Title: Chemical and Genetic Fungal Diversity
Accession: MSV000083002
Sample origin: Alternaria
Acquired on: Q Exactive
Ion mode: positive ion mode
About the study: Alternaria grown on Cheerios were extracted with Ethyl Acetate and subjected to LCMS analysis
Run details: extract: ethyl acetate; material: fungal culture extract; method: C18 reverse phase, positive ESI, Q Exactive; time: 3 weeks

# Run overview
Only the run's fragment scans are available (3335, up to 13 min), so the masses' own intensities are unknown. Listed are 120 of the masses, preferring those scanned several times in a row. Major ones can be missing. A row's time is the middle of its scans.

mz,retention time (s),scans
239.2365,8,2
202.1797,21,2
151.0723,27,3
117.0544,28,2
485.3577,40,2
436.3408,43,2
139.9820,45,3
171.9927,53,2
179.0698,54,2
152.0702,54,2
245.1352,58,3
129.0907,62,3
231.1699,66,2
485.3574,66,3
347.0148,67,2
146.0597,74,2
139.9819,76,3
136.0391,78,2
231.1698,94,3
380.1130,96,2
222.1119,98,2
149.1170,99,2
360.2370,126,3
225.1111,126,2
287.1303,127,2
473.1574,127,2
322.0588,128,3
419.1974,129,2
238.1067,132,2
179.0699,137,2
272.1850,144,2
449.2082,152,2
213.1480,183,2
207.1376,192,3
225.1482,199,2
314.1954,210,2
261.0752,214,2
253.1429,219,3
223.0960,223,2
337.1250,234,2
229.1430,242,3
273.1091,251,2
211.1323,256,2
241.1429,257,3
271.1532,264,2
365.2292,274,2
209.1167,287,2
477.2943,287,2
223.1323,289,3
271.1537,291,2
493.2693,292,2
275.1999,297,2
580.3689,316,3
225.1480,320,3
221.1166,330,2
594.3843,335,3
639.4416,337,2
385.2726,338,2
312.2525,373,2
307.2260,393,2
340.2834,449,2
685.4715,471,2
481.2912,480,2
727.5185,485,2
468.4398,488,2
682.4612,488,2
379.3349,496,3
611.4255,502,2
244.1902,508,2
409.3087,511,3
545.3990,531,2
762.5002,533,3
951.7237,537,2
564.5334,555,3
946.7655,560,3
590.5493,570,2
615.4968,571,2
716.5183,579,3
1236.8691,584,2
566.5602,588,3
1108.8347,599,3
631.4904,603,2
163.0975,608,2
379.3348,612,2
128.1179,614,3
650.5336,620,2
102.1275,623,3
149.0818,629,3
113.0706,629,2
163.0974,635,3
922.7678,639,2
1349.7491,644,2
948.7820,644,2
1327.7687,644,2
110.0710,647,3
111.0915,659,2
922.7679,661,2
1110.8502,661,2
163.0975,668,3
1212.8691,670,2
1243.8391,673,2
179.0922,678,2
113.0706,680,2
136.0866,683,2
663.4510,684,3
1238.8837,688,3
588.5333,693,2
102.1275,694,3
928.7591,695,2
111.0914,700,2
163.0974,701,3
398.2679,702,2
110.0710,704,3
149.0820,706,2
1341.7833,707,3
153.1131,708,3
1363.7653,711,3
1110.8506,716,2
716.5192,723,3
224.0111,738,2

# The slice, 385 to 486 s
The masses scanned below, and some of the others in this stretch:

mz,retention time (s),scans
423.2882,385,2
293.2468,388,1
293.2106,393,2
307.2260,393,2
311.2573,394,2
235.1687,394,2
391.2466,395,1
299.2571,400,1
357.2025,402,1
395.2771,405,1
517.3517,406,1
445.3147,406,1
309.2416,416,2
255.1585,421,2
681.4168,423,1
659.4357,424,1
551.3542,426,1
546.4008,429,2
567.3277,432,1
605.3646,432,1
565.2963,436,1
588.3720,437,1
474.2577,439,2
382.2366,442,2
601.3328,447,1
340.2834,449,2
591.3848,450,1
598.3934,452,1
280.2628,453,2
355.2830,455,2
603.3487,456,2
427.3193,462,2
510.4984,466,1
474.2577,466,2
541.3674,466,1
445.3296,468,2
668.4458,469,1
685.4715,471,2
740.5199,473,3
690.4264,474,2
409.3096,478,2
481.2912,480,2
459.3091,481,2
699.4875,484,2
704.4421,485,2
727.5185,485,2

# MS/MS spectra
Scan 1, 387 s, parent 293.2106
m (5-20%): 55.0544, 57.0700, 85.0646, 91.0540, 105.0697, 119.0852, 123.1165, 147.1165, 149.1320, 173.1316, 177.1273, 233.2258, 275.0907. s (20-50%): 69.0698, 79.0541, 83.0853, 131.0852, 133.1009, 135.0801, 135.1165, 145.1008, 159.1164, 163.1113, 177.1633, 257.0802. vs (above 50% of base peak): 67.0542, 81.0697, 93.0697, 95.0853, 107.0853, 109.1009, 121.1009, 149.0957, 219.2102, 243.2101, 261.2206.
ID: Ion formula C18H29O3+; adduct and structure open. Confidence 1.00.
Assigned peaks:
  219.2102: C16H27+
  177.1633: C13H21+
  177.1273: C12H17O+
  173.1316: C13H17+
  163.1113: C11H15O+
  159.1164: C12H15+
  149.1320: C11H17+
  149.0957: C10H13O+
  147.1165: C11H15+
  145.1008: C11H13+
  135.1165: C10H15+
  135.0801: C9H11O+
  133.1009: C10H13+
  131.0852: C10H11+
  123.1165: C9H15+
  121.1009: C9H13+
  119.0852: C9H11+
  109.1009: C8H13+
  107.0853: C8H11+
  105.0697: C8H9+
  95.0853: C7H11+
  93.0697: C7H9+
  91.0540: C7H7+
  85.0646: C5H9O+
  83.0853: C6H11+
  81.0697: C6H9+
  79.0541: C6H7+
  69.0698: C5H9+
  67.0542: C5H7+
  57.0700: C4H9+
  55.0544: C4H7+

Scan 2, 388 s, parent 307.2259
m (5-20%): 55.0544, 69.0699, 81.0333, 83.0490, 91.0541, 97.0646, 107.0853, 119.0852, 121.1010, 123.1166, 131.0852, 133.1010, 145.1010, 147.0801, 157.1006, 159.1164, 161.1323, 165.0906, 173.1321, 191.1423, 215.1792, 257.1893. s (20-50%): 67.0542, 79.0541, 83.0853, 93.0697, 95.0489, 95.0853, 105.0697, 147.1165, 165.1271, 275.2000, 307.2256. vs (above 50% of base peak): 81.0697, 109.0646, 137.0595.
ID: Ion formula C19H31O3+; adduct and structure open. Confidence 1.00.
Assigned peaks:
  307.2256: C19H31O3+ precursor
  275.2000: C18H27O2+
  257.1893: C18H25O+
  215.1792: C16H23+
  191.1423: C13H19O+
  173.1321: C13H17+
  165.1271: C11H17O+
  165.0906: C10H13O2+
  161.1323: C12H17+
  159.1164: C12H15+
  157.1006: C12H13+
  147.1165: C11H15+
  147.0801: C10H11O+
  145.1010: C11H13+
  137.0595: C8H9O2+
  133.1010: C10H13+
  131.0852: C10H11+
  123.1166: C9H15+
  121.1010: C9H13+
  119.0852: C9H11+
  109.0646: C7H9O+
  107.0853: C8H11+
  105.0697: C8H9+
  97.0646: C6H9O+
  95.0853: C7H11+
  95.0489: C6H7O+
  93.0697: C7H9+
  91.0541: C7H7+
  83.0853: C6H11+
  83.0490: C5H7O+
  81.0697: C6H9+
  81.0333: C5H5O+
  79.0541: C6H7+
  69.0699: C5H9+
  67.0542: C5H7+
  55.0544: C4H7+

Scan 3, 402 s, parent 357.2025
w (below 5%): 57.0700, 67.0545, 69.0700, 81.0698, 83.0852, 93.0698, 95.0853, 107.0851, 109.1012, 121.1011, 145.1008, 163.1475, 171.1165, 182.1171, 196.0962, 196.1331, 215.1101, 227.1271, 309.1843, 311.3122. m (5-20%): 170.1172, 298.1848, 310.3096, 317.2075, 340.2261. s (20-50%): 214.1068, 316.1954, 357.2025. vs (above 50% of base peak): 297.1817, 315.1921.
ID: Likely formula C20H30O4 ([M+Na]+, ion C20H30NaO4+). Confidence 0.95.
Assigned peaks:
  357.2025: C20H30NaO4+ precursor
  315.1921: C18H28NaO3+
  297.1817: C18H26NaO2+
  95.0853: C7H11+
  81.0698: C6H9+
  57.0700: C4H9+

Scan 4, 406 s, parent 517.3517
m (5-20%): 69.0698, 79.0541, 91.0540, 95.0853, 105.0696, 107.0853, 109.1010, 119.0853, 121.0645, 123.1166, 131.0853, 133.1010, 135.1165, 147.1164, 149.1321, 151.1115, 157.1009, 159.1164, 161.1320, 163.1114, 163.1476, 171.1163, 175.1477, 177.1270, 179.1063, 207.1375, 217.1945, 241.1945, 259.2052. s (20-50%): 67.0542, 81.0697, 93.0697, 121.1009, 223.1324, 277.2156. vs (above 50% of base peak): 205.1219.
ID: Ion formula probably C31H49O6+. Confidence 0.86.
Assigned peaks:
  277.2156: C18H29O2+
  259.2052: C18H27O+
  241.1945: C18H25+
  223.1324: C13H19O3+
  217.1945: C16H25+
  207.1375: C13H19O2+
  205.1219: C13H17O2+
  179.1063: C11H15O2+
  177.1270: C12H17O+
  175.1477: C13H19+
  171.1163: C13H15+
  163.1476: C12H19+
  163.1114: C11H15O+
  161.1320: C12H17+
  159.1164: C12H15+
  157.1009: C12H13+
  151.1115: C10H15O+
  149.1321: C11H17+
  147.1164: C11H15+
  135.1165: C10H15+
  133.1010: C10H13+
  131.0853: C10H11+
  123.1166: C9H15+
  121.1009: C9H13+
  121.0645: C8H9O+
  119.0853: C9H11+
  109.1010: C8H13+
  107.0853: C8H11+
  105.0696: C8H9+
  95.0853: C7H11+
  93.0697: C7H9+
  91.0540: C7H7+
  81.0697: C6H9+
  79.0541: C6H7+
  69.0698: C5H9+
  67.0542: C5H7+

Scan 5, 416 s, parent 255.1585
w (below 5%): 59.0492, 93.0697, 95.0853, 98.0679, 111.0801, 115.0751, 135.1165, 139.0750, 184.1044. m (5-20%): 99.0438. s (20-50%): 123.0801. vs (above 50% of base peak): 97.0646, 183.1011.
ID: Likely formula C14H22O4 ([M+H]+, ion C14H23O4+). Confidence 0.84.
Assigned peaks:
  183.1011: C10H15O3+
  123.0801: C8H11O+
  99.0438: C5H7O2+
  97.0646: C6H9O+

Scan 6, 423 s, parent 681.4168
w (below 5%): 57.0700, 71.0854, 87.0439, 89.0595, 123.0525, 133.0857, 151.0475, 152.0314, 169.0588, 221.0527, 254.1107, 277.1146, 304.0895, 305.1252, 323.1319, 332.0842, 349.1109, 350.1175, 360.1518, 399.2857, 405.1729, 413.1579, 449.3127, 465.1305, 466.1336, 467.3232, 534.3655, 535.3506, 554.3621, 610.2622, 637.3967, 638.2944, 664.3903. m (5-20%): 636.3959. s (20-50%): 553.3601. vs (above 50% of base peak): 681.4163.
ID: Likely formula C36H58N4O7 ([M+Na]+, ion C36H58N4NaO7+). Confidence 0.90.
Possible structures for C36H58N4O7 [M+Na]+ (probability):
  Fusaristatin A, C=C1NC(=O)C(C)C(CCC(C)C(=O)C=CC(C)=CCCC(C)CCCCCC)OC(=O)C(CCC(N)=O)NC(=O)C(C)CNC1=O: 50%
  none of these: 50%
Assigned peaks:
  681.4163: C36H58N4NaO7+ precursor
  664.3903: C36H55N3NaO7+
  636.3959: C35H55N3NaO6+
  534.3655: C31H49N3NaO3+
  413.1579: C23H25O7+
  405.1729: C17H26N4NaO6+
  360.1518: C16H23N3NaO5+
  350.1175: C24H16NO2+
  349.1109: C13H18N4NaO6+
  332.0842: C13H15N3NaO6+
  323.1319: C12H20N4NaO5+
  305.1252: C17H18N2NaO2+
  304.0895: C12H15N3NaO5+
  254.1107: C9H17N3NaO4+
  221.0527: C8H10N2NaO4+
  169.0588: C5H10N2NaO3+
  152.0314: C5H7NNaO3+
  151.0475: C5H8N2NaO2+
  123.0525: C4H8N2NaO+
  87.0439: C4H7O2+
  71.0854: C5H11+
  57.0700: C4H9+

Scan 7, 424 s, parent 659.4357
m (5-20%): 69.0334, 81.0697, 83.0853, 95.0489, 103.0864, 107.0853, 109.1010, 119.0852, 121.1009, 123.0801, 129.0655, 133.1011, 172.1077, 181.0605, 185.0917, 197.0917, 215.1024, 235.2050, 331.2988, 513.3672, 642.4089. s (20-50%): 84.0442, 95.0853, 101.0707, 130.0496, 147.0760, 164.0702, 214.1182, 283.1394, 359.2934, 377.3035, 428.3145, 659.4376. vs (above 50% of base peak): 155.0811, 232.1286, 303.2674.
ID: Elutes with scan 6, and together they fit one molecule, C36H58N4O7, as [M+Na]+ there and [M+H]+ here. [M+H]+ of C36H58N4O7; a weak lead is Fusaristatin A, C=C1NC(=O)C(C)C(CCC(C)C(=O)C=CC(C)=CCCC(C)CCCCCC)OC(=O)C(CCC(N)=O)NC(=O)C(C)CNC1=O or something close to it. Confidence 0.69.
Assigned peaks:
  659.4376: C36H59N4O7+ precursor
  642.4089: C36H56N3O7+
  513.3672: C31H49N2O4+
  428.3145: C27H42NO3+
  377.3035: C24H41O3+
  359.2934: C24H39O2+
  331.2988: C23H39O+
  303.2674: C21H35O+
  283.1394: C12H19N4O4+
  235.2050: C16H27O+
  232.1286: C9H18N3O4+
  215.1024: C9H15N2O4+
  214.1182: C9H16N3O3+
  197.0917: C9H13N2O3+
  185.0917: C8H13N2O3+
  181.0605: C8H9N2O3+
  172.1077: C7H14N3O2+
  164.0702: C9H10NO2+
  155.0811: C7H11N2O2+
  147.0760: C5H11N2O3+
  133.1011: C10H13+
  130.0496: C5H8NO3+
  129.0655: C5H9N2O2+
  123.0801: C8H11O+
  121.1009: C9H13+
  119.0852: C9H11+
  109.1010: C8H13+
  107.0853: C8H11+
  103.0864: C4H11N2O+
  101.0707: C4H9N2O+
  95.0853: C7H11+
  95.0489: C6H7O+
  84.0442: C4H6NO+
  83.0853: C6H11+
  81.0697: C6H9+
  69.0334: C4H5O+

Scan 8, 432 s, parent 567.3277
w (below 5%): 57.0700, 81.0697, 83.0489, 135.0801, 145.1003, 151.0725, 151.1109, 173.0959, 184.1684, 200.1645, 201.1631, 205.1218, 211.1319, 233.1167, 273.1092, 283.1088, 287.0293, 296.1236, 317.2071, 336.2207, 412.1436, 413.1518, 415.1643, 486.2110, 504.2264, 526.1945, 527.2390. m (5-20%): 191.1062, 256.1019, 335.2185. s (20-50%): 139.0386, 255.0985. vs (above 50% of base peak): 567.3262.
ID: Likely formula C32H48O7 ([M+Na]+, ion C32H48NaO7+). Confidence 0.96.
Assigned peaks:
  567.3262: C32H48NaO7+ precursor
  335.2185: C18H32NaO4+
  255.0985: C14H16NaO3+
  233.1167: C14H17O3+
  201.1631: C15H21+
  191.1062: C12H15O2+
  173.0959: C12H13O+
  145.1003: C11H13+
  139.0386: C7H7O3+
  135.0801: C9H11O+
  83.0489: C5H7O+

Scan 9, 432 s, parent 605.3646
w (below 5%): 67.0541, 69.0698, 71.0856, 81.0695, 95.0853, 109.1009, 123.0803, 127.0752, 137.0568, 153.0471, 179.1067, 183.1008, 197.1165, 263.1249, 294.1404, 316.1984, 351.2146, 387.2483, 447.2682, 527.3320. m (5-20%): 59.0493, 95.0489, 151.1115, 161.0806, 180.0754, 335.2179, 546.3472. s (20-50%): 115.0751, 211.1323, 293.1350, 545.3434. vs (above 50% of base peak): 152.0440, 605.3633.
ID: Precursor loses C2H4O2 to 545.3434. Fragments with one fitting formula: 161.0806 C7H13O4+, 151.1115 C10H15O+, 115.0751 C6H11O2+, 95.0489 C6H7O+, 59.0493 C3H7O+. Formula candidates: C32H54NaO9+ 0.26. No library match.

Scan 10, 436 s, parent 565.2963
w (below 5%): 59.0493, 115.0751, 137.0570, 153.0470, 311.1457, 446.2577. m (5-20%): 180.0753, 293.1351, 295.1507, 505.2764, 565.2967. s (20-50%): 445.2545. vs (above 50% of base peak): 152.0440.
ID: Precursor loses C2H4O2 to 505.2764. Formula candidates: C28H46NaO10+ 0.17. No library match.

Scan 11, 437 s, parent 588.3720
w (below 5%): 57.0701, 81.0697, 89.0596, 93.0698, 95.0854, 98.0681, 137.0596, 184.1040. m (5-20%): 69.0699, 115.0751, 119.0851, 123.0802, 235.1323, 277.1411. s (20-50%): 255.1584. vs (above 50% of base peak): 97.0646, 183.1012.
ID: Formula candidates: C30H54NO10+ 0.59. Under C30H54NO10+: assigned ions: 255.1584 C14H23O4+, 235.1323 C14H19O3+, 183.1012 C10H15O3+, 123.0802 C8H11O+, 119.0851 C9H11+, 115.0751 C6H11O2+, 97.0646 C6H9O+, 95.0854 C7H11+, 89.0596 C4H9O2+, 69.0699 C5H9+. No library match.

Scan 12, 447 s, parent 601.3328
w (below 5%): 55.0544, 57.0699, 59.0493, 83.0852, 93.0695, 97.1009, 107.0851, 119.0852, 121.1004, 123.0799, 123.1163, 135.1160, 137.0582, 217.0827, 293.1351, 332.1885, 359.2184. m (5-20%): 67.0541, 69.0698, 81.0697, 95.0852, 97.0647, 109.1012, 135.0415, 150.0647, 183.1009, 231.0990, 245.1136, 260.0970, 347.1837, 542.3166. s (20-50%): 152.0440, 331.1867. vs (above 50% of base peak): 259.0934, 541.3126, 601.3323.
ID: Ion formula probably C32H50NaO9+. Confidence 0.83.
Assigned peaks:
  601.3323: C32H50NaO9+ precursor
  541.3126: C30H46NaO7+
  359.2184: C20H32NaO4+
  347.1837: C20H27O5+
  331.1867: C18H28NaO4+
  259.0934: C13H16NaO4+
  245.1136: C13H18NaO3+
  231.0990: C12H16NaO3+
  183.1009: C10H15O3+
  135.0415: C6H8NaO2+
  119.0852: C9H11+
  109.1012: C8H13+
  97.0647: C6H9O+
  95.0852: C7H11+
  93.0695: C7H9+
  83.0852: C6H11+
  81.0697: C6H9+
  69.0698: C5H9+
  67.0541: C5H7+

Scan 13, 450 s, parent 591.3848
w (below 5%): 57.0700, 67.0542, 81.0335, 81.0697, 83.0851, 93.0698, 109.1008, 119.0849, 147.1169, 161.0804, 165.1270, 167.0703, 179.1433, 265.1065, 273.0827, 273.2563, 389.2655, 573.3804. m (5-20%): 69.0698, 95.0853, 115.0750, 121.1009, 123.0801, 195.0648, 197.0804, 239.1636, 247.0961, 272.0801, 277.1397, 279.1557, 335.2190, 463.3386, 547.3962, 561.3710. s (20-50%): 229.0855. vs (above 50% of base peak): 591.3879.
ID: Precursor loses CO2 to 547.3962. Fragments with one fitting formula: 167.0703 C9H11O3+, 165.1270 C11H17O+, 161.0804 C7H13O4+, 147.1169 C11H15+, 123.0801 C8H11O+, 121.1009 C9H13+, 119.0849 C9H11+, 115.0750 C6H11O2+, 109.1008 C8H13+, 95.0853 C7H11+, 93.0698 C7H9+, 83.0851 C6H11+, 81.0697 C6H9+, 81.0335 C5H5O+, 69.0698 C5H9+, 67.0542 C5H7+, 57.0700 C4H9+. Formula candidates: C32H56NaO8+ 0.28. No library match.

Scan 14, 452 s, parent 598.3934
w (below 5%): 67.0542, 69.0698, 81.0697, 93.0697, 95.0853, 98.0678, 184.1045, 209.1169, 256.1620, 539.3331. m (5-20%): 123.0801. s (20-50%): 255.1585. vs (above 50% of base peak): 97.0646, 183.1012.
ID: Ion formula probably C32H56NO9+. Confidence 0.59.
Assigned peaks:
  255.1585: C14H23O4+
  183.1012: C10H15O3+
  123.0801: C8H11O+
  97.0646: C6H9O+
  95.0853: C7H11+
  81.0697: C6H9+

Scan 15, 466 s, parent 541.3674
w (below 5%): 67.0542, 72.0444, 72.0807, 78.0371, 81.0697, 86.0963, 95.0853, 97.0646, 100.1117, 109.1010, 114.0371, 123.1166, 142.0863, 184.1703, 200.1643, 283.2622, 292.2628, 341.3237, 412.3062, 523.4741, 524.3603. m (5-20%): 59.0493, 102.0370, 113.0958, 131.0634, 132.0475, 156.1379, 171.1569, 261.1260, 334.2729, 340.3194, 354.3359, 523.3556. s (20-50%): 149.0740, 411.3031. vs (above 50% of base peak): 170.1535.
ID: Likely formula C29H52N2O5S ([M+H]+, ion C29H53N2O5S+). Confidence 0.90. Class: Fatty Acyls.
Possible structures for C29H52N2O5S [M+H]+ (probability):
  CCCCCC=CCC=CCCCCCCCC(=O)SCCNC(=O)CCNC(=O)C(O)C(C)(C)CO (in silico): 21%
  none of these: 79%
Assigned peaks:
  523.3556: C29H51N2O4S+
  411.3031: C23H43N2O2S+
  354.3359: C22H44NO2+
  340.3194: C21H42NO2+
  334.2729: C21H36NO2+
  170.1535: C10H20NO+
  156.1379: C9H18NO+
  149.0740: C5H13N2OS+
  132.0475: C5H10NOS+
  131.0634: C5H11N2S+
  123.1166: C9H15+
  113.0958: C7H13O+
  102.0370: C4H8NS+
  81.0697: C6H9+
  78.0371: C2H8NS+
  59.0493: C3H7O+

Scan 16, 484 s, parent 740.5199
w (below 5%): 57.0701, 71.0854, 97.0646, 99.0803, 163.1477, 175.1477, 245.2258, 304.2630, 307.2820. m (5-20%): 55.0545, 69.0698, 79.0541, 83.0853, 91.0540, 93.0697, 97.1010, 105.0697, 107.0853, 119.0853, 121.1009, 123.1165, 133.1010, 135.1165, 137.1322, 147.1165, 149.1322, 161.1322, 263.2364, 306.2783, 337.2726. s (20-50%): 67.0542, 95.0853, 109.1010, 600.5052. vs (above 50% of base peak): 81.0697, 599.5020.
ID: PE 36:4, C41H74NO8P, [M+H]+; phosphatidylethanolamine by its class-specific fragments.
Assigned peaks:
  599.5020: C39H67O4+
  337.2726: C21H37O3+
  306.2783: C20H36NO+
  263.2364: C18H31O+
  175.1477: C13H19+
  163.1477: C12H19+
  161.1322: C12H17+
  149.1322: C11H17+
  147.1165: C11H15+
  137.1322: C10H17+
  135.1165: C10H15+
  133.1010: C10H13+
  123.1165: C9H15+
  121.1009: C9H13+
  119.0853: C9H11+
  109.1010: C8H13+
  107.0853: C8H11+
  105.0697: C8H9+
  97.1010: C7H13+
  95.0853: C7H11+
  93.0697: C7H9+
  91.0540: C7H7+
  83.0853: C6H11+
  81.0697: C6H9+
  79.0541: C6H7+
  69.0698: C5H9+
  67.0542: C5H7+
  55.0545: C4H7+

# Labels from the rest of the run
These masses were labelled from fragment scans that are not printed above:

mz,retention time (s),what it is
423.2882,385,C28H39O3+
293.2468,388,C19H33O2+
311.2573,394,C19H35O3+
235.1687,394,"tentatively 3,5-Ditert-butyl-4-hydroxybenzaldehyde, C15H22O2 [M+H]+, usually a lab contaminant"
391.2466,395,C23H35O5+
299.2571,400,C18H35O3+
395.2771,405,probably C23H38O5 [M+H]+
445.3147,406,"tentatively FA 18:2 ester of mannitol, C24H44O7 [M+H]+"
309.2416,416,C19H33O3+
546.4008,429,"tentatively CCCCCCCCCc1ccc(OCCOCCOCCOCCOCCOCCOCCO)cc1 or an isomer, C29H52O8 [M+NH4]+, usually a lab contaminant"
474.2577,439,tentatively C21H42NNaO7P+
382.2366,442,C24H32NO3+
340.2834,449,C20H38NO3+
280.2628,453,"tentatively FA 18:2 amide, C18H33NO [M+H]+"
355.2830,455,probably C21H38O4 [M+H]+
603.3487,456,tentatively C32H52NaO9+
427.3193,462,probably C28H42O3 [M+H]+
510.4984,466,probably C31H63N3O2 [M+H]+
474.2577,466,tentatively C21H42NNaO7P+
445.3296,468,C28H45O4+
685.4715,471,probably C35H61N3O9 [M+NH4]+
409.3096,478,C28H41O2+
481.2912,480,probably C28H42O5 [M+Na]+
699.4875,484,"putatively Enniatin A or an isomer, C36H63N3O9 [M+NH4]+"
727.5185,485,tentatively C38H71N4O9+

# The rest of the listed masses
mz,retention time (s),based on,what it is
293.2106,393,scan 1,C18H29O3+
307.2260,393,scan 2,C19H31O3+
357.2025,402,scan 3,probably C20H30O4 [M+Na]+
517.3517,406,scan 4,tentatively C31H49O6+
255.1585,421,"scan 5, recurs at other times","probably C14H22O4 [M+H]+ (perhaps background, or a peak's tail)"
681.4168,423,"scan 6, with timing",probably [M+Na]+ of the molecule that gives 659.4357 (tentatively Fusaristatin A or an isomer)
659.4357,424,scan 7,"tentatively Fusaristatin A or an isomer, C36H58N4O7 [M+H]+"
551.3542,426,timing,"probably [M+Na]+ of the molecule that gives 546.4008 (tentatively CCCCCCCCCc1ccc(OCCOCCOCCOCCOCCOCCOCCO)cc1 or an isomer), usually a lab contaminant"
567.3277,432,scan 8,probably C32H48O7 [M+Na]+
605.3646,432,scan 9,unlabelled
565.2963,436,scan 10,unlabelled
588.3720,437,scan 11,unlabelled
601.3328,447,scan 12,tentatively C32H50NaO9+
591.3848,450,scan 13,unlabelled
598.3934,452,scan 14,tentatively C32H56NO9+
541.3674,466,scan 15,probably C29H52N2O5S [M+H]+
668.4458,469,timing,probably [M+H]+ of the molecule that gives 685.4715 (C35H61N3O9)
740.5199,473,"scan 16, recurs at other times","PE 36:4, C41H74NO8P [M+H]+ (perhaps background, or a peak's tail)"
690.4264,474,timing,probably [M+Na]+ of the molecule that gives 685.4715 (C35H61N3O9)
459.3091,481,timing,probably [M+H]+ of the molecule that gives 481.2912 (C28H42O5)
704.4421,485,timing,probably [M+Na]+ of the molecule that gives 699.4875 (putatively Enniatin A or an isomer)

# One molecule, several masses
- At 424 s, 2 masses probably come from one molecule, tentatively Fusaristatin A or an isomer (C36H58N4O7): 659.4357 [M+H]+ and 681.4168 [M+Na]+.
- At 429 s, 2 masses probably come from one molecule, tentatively CCCCCCCCCc1ccc(OCCOCCOCCOCCOCCOCCOCCO)cc1 or an isomer (C29H52O8), usually a lab contaminant: 546.4008 [M+NH4]+ and 551.3542 [M+Na]+.
- At 471 s, 3 masses probably come from one molecule, C35H61N3O9: 685.4715 [M+NH4]+, 668.4458 [M+H]+ and 690.4264 [M+Na]+.
- At 480 s, 2 masses probably come from one molecule, C28H42O5: 481.2912 [M+Na]+ and 459.3091 [M+H]+.
- At 484 s, 2 masses probably come from one molecule, putatively Enniatin A or an isomer (C36H63N3O9): 699.4875 [M+NH4]+ and 704.4421 [M+Na]+.